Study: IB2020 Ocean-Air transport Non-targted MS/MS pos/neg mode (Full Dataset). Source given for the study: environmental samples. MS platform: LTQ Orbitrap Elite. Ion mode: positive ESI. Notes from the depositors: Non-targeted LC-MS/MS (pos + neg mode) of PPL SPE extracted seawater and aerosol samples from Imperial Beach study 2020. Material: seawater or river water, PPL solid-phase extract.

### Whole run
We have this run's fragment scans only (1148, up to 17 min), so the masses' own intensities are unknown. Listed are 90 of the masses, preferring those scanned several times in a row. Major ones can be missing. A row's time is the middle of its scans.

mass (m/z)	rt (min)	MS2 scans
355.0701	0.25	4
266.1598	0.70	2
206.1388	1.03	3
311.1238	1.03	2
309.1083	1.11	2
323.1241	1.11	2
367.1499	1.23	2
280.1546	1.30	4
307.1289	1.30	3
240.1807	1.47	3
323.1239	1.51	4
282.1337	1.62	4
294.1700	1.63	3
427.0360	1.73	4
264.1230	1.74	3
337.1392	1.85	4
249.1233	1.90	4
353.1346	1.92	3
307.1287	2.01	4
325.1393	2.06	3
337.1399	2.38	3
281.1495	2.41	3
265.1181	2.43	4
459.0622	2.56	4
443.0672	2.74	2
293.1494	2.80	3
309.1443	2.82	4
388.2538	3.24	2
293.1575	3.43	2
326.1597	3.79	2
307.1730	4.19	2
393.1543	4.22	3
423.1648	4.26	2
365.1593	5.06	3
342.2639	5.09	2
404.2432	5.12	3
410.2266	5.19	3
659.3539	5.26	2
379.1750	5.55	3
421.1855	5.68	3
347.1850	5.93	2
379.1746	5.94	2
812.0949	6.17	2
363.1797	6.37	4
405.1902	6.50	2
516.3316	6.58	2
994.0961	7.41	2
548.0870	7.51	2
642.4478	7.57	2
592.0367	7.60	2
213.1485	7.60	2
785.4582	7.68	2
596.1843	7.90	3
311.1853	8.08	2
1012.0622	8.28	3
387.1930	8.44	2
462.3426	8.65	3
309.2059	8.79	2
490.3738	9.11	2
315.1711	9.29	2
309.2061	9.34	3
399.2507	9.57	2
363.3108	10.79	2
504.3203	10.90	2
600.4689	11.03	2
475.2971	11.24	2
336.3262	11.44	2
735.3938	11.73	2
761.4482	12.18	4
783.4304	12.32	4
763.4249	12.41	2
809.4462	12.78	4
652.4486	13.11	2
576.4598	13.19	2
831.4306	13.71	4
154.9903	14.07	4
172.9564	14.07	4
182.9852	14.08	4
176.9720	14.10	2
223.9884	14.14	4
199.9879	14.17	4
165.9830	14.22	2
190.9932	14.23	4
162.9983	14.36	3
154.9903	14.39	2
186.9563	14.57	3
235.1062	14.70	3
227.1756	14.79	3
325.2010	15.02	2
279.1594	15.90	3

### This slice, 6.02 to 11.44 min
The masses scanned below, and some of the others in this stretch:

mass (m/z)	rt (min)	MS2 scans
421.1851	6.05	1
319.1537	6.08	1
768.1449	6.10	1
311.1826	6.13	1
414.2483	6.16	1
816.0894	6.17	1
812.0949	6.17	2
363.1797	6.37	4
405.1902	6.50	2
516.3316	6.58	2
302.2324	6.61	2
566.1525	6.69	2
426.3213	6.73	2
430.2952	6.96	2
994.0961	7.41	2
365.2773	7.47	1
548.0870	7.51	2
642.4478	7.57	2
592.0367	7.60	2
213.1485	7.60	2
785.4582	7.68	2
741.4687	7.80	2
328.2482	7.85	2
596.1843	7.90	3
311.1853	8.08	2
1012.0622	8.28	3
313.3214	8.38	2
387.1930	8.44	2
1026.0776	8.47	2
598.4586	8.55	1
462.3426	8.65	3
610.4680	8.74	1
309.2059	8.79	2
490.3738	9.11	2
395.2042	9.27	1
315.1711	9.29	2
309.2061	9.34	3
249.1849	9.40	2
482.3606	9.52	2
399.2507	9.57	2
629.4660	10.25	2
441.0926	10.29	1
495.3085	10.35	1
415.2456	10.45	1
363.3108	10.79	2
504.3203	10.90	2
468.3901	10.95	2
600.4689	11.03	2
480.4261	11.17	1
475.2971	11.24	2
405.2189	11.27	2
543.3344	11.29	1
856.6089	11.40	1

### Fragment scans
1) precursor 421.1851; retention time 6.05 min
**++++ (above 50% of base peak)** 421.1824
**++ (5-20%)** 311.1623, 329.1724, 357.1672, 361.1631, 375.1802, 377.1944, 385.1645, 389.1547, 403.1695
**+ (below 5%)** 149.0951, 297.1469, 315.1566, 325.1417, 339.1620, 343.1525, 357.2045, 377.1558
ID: The ion is C22H29O8+.
Peaks:
- 421.1824: C22H29O8+ precursor
- 385.1645: C22H25O6+ (2 H2O lost)
- 377.1944: C21H29O6+ (CO2 lost)
- 375.1802: C21H27O6+ (CH2O2 lost)
- 361.1631: C20H25O6+ (C2H4O2 lost)
- 357.1672: C21H25O5+ (CH2O2 + H2O lost)
- 343.1525: C20H23O5+ (C2H6O3 lost)
- 325.1417: C20H21O4+
- 311.1623: C20H23O3+ (C2H6O5 lost)
- 297.1469: C19H21O3+ (C3H8O5 lost)
- 149.0951: C10H13O+

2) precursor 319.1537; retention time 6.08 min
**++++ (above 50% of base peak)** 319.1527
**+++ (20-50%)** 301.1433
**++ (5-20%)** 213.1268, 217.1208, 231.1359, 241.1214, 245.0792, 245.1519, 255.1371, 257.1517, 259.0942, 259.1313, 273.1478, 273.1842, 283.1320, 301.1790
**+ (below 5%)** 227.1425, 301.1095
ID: Ion C18H23O5+, likely [M+H]+ of C18H22O5; structure open.
Peaks:
- 319.1527: C18H23O5+ precursor
- 301.1433: C18H21O4+ (H2O lost)
- 283.1320: C18H19O3+ (2 H2O lost)
- 273.1478: C17H21O3+ (CH2O2 lost)
- 259.1313: C16H19O3+ (C2H4O2 lost)
- 255.1371: C17H19O2+ (CH2O2 + H2O lost)
- 245.1519: C16H21O2+ (C2H2O3 lost)
- 245.0792: C14H13O4+ (C4H10O lost)
- 241.1214: C16H17O2+ (C2H6O3 lost)
- 227.1425: C16H19O+ (C2H4O4 lost)
- 217.1208: C14H17O2+ (C4H6O3 lost)
- 213.1268: C15H17O+ (C3H6O4 lost)

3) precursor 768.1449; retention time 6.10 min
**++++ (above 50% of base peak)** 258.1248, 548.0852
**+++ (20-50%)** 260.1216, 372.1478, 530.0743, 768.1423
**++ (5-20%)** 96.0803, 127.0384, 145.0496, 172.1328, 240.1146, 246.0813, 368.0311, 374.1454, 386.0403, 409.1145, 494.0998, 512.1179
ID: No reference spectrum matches. No confident formula. Low-mass fragments fit 172.1328 C9H18NO2+, 127.0384 C6H7O3+, 96.0803 C6H10N+.

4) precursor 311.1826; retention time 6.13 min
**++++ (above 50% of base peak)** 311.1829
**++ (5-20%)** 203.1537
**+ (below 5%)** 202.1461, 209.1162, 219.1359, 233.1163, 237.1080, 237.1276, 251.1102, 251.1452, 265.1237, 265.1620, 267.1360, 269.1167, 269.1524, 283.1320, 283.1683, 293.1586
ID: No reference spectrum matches. No confident formula.

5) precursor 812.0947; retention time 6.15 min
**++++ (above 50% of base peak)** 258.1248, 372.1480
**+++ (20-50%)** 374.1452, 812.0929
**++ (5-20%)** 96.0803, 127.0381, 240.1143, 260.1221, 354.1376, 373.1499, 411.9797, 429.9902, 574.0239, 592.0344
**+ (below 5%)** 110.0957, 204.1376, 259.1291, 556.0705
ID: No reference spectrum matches. No confident formula. Low-mass fragments fit 127.0381 C6H7O3+, 96.0803 C6H10N+.

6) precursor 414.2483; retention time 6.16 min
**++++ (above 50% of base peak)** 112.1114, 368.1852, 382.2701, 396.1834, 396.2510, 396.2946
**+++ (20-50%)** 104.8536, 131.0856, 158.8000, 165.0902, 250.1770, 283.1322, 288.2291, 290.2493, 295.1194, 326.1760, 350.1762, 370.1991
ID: Best ion formula, uncertain: C21H36NO7+. This scan alone may not settle the call.

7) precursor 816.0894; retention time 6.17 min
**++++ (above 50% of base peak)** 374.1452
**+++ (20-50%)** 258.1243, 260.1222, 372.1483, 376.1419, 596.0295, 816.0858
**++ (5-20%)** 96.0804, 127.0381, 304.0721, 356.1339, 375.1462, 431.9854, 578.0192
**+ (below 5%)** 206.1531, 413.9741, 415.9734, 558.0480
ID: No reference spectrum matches. No confident formula. Low-mass fragments fit 127.0381 C6H7O3+, 96.0804 C6H10N+.

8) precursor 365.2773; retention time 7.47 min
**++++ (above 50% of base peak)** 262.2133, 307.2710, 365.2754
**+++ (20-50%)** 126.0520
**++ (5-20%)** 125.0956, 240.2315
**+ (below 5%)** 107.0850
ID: Lauramidopropyl betaine, CCCCCCCCCCCC(=O)NCCC[N+](C)(C)CC(=O)[O-] or a close isomer (C19H38N2O3, [M+Na]+).
Peaks:
- 365.2754: C19H38N2NaO3+ precursor
- 307.2710: C17H36N2NaO+ (C2H2O2 lost)
- 262.2133: C15H29NNaO+ (C4H9NO2 lost)
- 240.2315: C15H30NO+ (C4H8NNaO2 lost)
- 126.0520: C4H9NNaO2+
- 125.0956: C8H13O+
- 107.0850: C8H11+

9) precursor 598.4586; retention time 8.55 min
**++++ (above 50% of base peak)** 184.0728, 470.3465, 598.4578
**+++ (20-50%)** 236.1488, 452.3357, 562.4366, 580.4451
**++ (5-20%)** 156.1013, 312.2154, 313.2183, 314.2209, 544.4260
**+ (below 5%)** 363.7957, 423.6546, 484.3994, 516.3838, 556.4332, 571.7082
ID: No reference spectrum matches. No confident formula. Mass differences fit H2O to 580.4451, 2 H2O to 562.4366, 3 H2O to 544.4260. Low-mass fragments fit 156.1013 C8H14NO2+.

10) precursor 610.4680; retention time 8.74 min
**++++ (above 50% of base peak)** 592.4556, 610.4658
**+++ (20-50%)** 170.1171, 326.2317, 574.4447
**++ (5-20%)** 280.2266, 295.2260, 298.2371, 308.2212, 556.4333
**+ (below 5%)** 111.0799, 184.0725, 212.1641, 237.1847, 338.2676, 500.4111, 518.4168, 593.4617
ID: The ion is C35H64NO7+.
Peaks:
- 610.4658: C35H64NO7+ precursor
- 592.4556: C35H62NO6+ (H2O lost)
- 574.4447: C35H60NO5+ (2 H2O lost)
- 556.4333: C35H58NO4+ (3 H2O lost)
- 518.4168: C32H56NO4+ (C3H8O3 lost)
- 326.2317: C18H32NO4+
- 308.2212: C18H30NO3+
- 298.2371: C17H32NO3+
- 295.2260: C18H31O3+
- 280.2266: C17H30NO2+
- 237.1847: C15H25O2+
- 212.1641: C12H22NO2+
- 170.1171: C9H16NO2+
- 111.0799: C7H11O+

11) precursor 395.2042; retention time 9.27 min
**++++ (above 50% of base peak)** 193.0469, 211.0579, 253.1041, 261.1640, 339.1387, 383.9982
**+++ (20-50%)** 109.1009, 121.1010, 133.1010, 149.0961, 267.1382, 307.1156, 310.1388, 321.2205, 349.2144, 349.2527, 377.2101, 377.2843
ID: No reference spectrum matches. No confident formula. Low-mass fragments fit 149.0961 C10H13O+, 133.1010 C10H13+, 121.1010 C9H13+, 109.1009 C8H13+.

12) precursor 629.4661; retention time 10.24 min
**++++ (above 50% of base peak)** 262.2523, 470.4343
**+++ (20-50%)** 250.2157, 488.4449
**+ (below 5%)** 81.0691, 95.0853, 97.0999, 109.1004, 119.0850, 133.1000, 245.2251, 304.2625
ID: Ion C34H66N2O6P+, likely [M+H]+ of C34H65N2O6P; structure open. Likely class: Organic phosphoric acids and derivatives.
Peaks:
- 488.4449: C32H58NO2+ (C2H8NO4P lost)
- 470.4343: C32H56NO+
- 304.2625: C20H34NO+
- 262.2523: C18H32N+
- 250.2157: C16H28NO+

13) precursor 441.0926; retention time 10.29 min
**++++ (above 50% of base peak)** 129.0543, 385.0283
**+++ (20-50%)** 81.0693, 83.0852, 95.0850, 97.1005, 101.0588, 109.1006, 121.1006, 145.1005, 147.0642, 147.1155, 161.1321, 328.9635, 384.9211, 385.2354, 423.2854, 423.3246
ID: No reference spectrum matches. Ranked ion formulas (unconfirmed): C21H17N2O9+, score 0.27. Mass differences fit C4H8 to 385.0283. Low-mass fragments fit 161.1321 C12H17+, 145.1005 C11H13+, 129.0543 C6H9O3+, 121.1006 C9H13+, 109.1006 C8H13+, 97.1005 C7H13+, 95.0850 C7H11+, 83.0852 C6H11+, 81.0693 C6H9+.

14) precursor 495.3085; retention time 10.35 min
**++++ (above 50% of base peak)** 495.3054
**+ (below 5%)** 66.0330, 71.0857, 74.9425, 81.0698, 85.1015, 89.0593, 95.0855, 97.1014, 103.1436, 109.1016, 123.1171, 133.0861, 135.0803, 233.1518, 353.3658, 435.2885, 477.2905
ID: A weak lead: PA 21:0, C24H47O8P, [M+H]+.
Peaks:
- 495.3054: C24H48O8P+ precursor
- 233.1518: C15H21O2+
- 135.0803: C9H11O+
- 133.0861: C6H13O3+
- 123.1171: C9H15+
- 109.1016: C8H13+
- 97.1014: C7H13+
- 95.0855: C7H11+
- 89.0593: C4H9O2+
- 85.1015: C6H13+
- 81.0698: C6H9+
- 71.0857: C5H11+

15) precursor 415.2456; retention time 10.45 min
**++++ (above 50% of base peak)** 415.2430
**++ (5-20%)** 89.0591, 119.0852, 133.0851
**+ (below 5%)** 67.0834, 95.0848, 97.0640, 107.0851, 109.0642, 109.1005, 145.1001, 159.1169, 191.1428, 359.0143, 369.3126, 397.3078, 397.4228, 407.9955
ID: Best ion formula, uncertain: C23H36NaO5+.
Peaks:
- 415.2430: C23H36NaO5+ precursor
- 191.1428: C13H19O+
- 159.1169: C12H15+
- 145.1001: C11H13+
- 119.0852: C9H11+
- 109.1005: C8H13+
- 109.0642: C7H9O+
- 107.0851: C8H11+
- 97.0640: C6H9O+
- 95.0848: C7H11+

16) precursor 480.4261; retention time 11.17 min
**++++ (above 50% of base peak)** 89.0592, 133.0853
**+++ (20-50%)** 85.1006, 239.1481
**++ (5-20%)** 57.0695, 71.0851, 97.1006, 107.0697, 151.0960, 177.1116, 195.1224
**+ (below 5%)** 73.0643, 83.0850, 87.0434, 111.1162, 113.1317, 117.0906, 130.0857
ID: Ion C26H58NO6+, likely [M+NH4]+ of C26H54O6; structure open.
Ranked candidates for C26H54O6 [M+NH4]+:
- 2-[2-[2-[2-(2-hexadecoxyethoxy)ethoxy]ethoxy]ethoxy]ethanol, CCCCCCCCCCCCCCCCOCCOCCOCCOCCOCCO, p=0.48
- other, p=0.52
Peaks:
- 239.1481: C10H23O6+
- 195.1224: C8H19O5+
- 151.0960: C6H15O4+
- 107.0697: C4H11O3+
- 97.1006: C7H13+
- 85.1006: C6H13+
- 83.0850: C6H11+
- 73.0643: C4H9O+
- 71.0851: C5H11+
- 57.0695: C4H9+

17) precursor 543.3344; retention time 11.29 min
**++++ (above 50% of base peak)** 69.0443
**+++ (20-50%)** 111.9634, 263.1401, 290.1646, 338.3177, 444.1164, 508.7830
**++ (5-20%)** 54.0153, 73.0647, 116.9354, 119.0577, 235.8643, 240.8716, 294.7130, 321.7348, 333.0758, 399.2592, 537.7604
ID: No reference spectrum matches. No confident formula. Low-mass fragments fit 73.0647 C4H9O+, 69.0443 C3H5N2+.

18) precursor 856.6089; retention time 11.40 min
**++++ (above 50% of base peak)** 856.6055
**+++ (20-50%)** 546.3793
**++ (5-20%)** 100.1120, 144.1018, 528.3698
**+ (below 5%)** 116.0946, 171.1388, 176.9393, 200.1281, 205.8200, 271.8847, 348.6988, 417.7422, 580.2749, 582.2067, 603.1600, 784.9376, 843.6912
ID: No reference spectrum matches. No confident formula. Low-mass fragments fit 144.1018 C7H14NO2+, 100.1120 C6H14N+.

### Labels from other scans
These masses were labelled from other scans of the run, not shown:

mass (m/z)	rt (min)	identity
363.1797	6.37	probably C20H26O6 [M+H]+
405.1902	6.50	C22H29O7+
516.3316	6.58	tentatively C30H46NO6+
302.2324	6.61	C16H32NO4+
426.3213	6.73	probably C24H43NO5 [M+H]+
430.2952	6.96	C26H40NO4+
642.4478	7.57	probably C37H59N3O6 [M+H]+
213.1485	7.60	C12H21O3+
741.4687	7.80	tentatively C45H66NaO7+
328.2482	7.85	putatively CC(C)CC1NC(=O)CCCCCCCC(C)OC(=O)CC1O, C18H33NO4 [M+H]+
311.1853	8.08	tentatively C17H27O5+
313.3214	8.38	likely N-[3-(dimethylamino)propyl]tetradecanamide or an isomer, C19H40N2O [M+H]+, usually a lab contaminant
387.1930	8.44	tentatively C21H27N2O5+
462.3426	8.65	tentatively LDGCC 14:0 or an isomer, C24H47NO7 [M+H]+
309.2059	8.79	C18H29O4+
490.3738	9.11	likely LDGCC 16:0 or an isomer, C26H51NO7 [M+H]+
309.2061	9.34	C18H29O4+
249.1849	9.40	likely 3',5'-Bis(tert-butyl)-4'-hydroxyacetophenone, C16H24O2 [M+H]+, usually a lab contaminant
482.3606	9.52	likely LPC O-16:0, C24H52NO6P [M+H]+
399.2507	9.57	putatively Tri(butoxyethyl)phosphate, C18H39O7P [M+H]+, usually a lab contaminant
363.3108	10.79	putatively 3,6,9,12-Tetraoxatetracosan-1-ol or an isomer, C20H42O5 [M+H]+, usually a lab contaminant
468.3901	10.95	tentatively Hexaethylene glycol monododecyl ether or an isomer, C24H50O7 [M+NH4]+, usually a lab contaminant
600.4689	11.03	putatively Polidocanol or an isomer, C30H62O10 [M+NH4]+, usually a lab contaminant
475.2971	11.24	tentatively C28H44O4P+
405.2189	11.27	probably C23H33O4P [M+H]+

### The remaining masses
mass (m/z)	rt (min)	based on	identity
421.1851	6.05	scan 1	C22H29O8+
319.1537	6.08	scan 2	probably C18H22O5 [M+H]+
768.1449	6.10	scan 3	unlabelled
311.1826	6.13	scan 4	unlabelled
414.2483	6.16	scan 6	tentatively C21H36NO7+
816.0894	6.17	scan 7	unlabelled
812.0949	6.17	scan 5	unlabelled
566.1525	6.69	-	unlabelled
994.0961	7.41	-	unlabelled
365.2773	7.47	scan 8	Lauramidopropyl betaine or an isomer, C19H38N2O3 [M+Na]+, usually a lab contaminant
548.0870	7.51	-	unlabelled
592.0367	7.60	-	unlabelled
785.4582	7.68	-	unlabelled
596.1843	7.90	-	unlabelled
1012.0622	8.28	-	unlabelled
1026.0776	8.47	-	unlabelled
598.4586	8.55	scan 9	unlabelled
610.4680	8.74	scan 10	C35H64NO7+
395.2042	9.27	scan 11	unlabelled
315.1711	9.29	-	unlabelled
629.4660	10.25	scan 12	probably C34H65N2O6P [M+H]+
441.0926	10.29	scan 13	unlabelled
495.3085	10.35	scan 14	tentatively PA 21:0, C24H47O8P [M+H]+
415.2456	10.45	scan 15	tentatively C23H36NaO5+
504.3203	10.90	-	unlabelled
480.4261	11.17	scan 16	probably C26H54O6 [M+NH4]+
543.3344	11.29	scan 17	unlabelled
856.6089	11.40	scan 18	unlabelled